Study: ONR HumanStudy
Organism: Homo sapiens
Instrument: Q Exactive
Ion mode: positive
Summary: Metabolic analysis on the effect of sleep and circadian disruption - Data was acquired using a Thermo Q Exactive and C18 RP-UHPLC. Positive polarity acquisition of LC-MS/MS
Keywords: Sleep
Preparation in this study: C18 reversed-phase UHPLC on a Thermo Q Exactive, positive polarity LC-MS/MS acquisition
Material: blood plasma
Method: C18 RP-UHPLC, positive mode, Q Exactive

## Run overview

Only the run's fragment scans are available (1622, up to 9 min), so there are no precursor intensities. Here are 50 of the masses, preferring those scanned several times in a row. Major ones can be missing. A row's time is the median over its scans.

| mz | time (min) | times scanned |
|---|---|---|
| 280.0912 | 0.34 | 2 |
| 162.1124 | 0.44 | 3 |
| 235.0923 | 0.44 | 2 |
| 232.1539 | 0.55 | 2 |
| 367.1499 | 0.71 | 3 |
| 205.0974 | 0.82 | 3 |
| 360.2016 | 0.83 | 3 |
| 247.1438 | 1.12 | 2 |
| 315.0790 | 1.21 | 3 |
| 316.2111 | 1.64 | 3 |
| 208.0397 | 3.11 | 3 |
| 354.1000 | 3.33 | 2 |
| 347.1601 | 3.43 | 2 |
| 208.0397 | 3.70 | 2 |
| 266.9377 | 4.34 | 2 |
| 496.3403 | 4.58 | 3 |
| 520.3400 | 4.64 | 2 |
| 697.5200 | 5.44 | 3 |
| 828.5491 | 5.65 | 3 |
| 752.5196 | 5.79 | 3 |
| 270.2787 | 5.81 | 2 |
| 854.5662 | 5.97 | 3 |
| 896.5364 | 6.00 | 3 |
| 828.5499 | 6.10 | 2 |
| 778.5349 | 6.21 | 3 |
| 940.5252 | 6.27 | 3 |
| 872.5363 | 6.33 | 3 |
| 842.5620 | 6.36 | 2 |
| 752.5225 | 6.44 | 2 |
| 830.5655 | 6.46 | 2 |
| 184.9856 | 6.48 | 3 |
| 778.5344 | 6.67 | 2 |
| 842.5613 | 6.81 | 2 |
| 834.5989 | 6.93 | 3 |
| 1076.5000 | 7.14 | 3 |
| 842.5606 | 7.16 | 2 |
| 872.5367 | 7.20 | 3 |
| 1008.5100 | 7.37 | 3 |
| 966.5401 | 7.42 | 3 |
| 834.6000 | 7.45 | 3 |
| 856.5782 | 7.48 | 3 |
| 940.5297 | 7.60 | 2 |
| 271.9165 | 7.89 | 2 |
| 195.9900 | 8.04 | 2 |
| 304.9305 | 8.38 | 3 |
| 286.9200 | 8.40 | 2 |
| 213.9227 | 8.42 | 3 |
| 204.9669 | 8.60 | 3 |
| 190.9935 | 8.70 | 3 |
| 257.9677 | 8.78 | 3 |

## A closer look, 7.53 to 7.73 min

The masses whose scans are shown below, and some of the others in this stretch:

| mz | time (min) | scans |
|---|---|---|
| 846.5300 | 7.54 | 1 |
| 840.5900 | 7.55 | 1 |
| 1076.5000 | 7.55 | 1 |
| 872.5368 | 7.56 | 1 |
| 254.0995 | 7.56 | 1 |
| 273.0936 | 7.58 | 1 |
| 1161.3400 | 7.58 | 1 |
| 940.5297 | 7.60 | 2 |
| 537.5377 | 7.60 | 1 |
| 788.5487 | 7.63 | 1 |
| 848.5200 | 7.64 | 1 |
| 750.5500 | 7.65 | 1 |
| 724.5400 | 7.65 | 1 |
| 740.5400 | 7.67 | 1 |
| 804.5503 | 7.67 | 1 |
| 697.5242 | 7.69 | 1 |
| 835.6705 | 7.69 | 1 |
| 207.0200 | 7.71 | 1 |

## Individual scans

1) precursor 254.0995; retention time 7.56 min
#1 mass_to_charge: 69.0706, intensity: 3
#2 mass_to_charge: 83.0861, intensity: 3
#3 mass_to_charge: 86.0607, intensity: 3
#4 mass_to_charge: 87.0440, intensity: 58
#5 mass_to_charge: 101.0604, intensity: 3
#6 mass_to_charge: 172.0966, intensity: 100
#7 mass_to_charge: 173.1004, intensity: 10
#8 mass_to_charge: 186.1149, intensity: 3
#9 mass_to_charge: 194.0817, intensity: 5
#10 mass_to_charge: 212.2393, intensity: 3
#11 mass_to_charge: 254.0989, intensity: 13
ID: [M+Na]+ of C10H17NO5; best candidate, uncertain: 2-[acetyl(2-acetyloxyethyl)amino]ethyl acetate, CC(=O)OCCN(CCOC(C)=O)C(C)=O. Estimated probability 0.65. Class: Carboxylic acids and derivatives.
Peak assignments:
254.0989 = C10H17NNaO5+ precursor
194.0817 = C10H12NO3+
172.0966 = C8H14NO3+
87.0440 = C4H7O2+
Chance of each structure for C10H17NO5 [M+Na]+:
2-[acetyl(2-acetyloxyethyl)amino]ethyl acetate, CC(=O)OCCN(CCOC(C)=O)C(C)=O 65%
something else 35%

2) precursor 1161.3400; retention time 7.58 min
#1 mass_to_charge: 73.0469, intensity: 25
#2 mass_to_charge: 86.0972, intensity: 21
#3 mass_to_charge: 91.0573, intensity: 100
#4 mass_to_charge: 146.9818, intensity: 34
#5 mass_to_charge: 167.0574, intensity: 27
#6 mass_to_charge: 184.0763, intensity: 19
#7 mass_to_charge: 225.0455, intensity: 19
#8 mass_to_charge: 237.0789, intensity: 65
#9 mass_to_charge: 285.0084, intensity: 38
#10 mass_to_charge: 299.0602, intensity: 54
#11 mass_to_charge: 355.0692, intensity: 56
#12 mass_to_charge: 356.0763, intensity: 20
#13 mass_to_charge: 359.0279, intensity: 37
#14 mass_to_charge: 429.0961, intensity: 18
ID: Reads as siloxane background ion. Estimated probability 0.95.

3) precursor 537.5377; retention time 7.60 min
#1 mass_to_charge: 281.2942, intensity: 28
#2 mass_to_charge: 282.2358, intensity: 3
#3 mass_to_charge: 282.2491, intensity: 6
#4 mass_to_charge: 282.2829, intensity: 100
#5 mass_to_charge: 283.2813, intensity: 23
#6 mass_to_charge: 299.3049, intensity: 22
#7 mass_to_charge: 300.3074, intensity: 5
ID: Ion formula C34H69N2O2+; adduct and structure open. A better scan would help confirm this. Much of the strong signal is not assigned to this ion.

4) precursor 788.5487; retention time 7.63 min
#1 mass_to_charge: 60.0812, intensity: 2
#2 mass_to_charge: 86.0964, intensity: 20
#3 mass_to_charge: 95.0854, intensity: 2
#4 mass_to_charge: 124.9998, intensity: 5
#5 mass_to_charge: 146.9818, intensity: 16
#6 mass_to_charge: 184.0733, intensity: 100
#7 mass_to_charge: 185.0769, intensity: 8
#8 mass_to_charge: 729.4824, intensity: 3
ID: Likely the lipid PS 36:2 (C42H78NO10P, [M+H]+). Estimated probability 0.85.
Peak assignments:
184.0733 = C5H15NO4P+
124.9998 = C2H6O4P+
86.0964 = C5H12N+

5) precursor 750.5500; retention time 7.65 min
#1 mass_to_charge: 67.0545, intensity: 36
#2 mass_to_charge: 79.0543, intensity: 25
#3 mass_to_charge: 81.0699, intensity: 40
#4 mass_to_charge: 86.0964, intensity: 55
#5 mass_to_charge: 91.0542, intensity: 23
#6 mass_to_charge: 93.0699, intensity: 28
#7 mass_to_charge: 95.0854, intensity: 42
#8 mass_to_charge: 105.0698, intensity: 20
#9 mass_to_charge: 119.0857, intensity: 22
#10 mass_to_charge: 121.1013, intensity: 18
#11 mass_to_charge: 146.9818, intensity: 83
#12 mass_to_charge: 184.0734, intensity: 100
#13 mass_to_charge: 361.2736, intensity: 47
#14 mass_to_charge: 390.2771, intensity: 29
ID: Low-mass fragments fit 121.1013 C9H13+, 119.0857 C9H11+, 105.0698 C8H9+, 95.0854 C7H11+, 93.0699 C7H9+, 91.0542 C7H7+, 86.0964 C5H12N+, 81.0699 C6H9+, 79.0543 C6H7+, 67.0545 C5H7+. Often a marker: 91.0542 (benzyl or tropylium); isomers are possible.

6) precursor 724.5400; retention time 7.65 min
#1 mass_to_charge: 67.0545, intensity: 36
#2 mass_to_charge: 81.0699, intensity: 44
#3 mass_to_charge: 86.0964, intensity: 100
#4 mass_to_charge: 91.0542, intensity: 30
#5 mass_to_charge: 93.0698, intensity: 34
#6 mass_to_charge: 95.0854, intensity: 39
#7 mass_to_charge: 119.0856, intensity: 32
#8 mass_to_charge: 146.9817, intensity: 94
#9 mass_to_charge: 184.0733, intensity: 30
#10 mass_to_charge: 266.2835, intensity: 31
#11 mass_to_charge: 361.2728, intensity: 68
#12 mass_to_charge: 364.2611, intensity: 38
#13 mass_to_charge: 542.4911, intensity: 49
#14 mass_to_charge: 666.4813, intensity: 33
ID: Likely the lipid SM 34:2;O2 (C39H77N2O6P, [M+Na]+). What was isolated is the M+1 isotope of that ion. Estimated probability 0.83.

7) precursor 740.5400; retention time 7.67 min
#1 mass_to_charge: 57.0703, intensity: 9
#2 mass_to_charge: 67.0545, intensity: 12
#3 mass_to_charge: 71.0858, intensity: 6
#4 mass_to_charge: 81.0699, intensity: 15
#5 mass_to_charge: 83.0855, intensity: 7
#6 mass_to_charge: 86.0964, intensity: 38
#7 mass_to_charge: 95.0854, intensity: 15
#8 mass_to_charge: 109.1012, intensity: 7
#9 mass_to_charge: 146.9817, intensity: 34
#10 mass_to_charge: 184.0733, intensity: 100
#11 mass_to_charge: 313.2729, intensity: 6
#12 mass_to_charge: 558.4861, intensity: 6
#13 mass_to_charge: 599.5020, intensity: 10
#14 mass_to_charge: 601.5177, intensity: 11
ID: Low-mass fragments fit 109.1012 C8H13+, 95.0854 C7H11+, 86.0964 C5H12N+, 83.0855 C6H11+, 81.0699 C6H9+, 71.0858 C5H11+, 67.0545 C5H7+, 57.0703 C4H9+.

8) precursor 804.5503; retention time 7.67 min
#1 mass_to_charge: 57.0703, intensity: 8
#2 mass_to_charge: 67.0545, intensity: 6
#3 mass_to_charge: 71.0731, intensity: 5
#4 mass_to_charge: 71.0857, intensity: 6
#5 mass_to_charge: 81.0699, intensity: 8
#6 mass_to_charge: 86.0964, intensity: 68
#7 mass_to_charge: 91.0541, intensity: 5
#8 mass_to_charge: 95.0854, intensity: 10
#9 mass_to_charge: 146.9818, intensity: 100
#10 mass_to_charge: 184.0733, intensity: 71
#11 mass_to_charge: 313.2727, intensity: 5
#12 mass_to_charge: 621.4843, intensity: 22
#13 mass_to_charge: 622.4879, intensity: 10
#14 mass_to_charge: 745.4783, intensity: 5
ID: C44H80NNaO8P+; most likely C44H80NO8P as [M+Na]+. No structure assigned. Estimated probability 0.76. Class: Glycerophospholipids.
Peak assignments:
745.4783 = C41H71NaO8P+
313.2727 = C19H37O3+
146.9818 = C2H5NaO4P+
95.0854 = C7H11+
91.0541 = C7H7+
86.0964 = C5H12N+
81.0699 = C6H9+
71.0857 = C5H11+
67.0545 = C5H7+
57.0703 = C4H9+

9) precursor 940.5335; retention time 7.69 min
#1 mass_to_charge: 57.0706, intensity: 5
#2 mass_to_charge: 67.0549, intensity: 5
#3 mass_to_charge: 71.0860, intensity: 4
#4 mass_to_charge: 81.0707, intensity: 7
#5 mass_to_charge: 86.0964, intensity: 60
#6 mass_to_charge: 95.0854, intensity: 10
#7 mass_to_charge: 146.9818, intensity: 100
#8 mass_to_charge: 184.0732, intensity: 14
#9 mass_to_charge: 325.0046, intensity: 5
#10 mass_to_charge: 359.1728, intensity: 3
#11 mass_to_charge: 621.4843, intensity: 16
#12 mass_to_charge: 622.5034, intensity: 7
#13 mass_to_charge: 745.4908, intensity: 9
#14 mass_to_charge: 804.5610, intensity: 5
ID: Low-mass fragments fit 95.0854 C7H11+, 86.0964 C5H12N+, 81.0707 C6H9+, 67.0549 C5H7+, 57.0706 C4H9+.

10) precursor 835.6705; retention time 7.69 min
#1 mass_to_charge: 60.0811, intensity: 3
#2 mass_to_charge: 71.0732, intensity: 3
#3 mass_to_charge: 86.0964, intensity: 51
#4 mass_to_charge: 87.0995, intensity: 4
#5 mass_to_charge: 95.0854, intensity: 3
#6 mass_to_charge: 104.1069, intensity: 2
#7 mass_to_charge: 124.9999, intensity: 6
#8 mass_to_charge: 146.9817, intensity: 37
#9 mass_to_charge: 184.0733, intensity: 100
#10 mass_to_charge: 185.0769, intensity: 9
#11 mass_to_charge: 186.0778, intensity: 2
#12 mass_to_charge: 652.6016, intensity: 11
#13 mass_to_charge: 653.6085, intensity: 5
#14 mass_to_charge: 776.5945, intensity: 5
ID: Ion formula C47H93N2NaO6P+; adduct and structure open. Estimated probability 0.98.
Peak assignments:
776.5945 = C44H84NNaO6P+
146.9817 = C2H5NaO4P+
86.0964 = C5H12N+

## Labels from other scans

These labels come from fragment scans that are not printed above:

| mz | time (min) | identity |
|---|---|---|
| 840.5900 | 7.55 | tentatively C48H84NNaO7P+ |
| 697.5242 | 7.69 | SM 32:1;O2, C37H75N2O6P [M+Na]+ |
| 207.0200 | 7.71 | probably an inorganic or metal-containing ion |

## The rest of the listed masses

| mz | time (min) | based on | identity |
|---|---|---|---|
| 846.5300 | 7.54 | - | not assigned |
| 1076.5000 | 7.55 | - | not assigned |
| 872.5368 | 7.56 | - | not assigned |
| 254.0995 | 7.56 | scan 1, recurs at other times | tentatively 2-[acetyl(2-acetyloxyethyl)amino]ethyl acetate, C10H17NO5 [M+Na]+, usually a lab contaminant (perhaps background, or a peak's tail) |
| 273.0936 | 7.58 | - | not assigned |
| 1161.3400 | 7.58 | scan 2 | probably a siloxane background ion |
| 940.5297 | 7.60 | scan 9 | not assigned |
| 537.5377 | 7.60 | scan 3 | probably C34H69N2O2+ (the spectrum may be mixed) |
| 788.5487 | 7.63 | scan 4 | likely PS 36:2, C42H78NO10P [M+H]+ |
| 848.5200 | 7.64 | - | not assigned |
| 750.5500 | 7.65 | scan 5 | not assigned |
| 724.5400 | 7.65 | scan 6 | perhaps an isotope peak of C39H77N2NaO6P+ |
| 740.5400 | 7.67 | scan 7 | not assigned |
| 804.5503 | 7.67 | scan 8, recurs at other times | probably C44H80NO8P [M+Na]+ (perhaps background, or a peak's tail) |
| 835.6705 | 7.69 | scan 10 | C47H93N2NaO6P+ |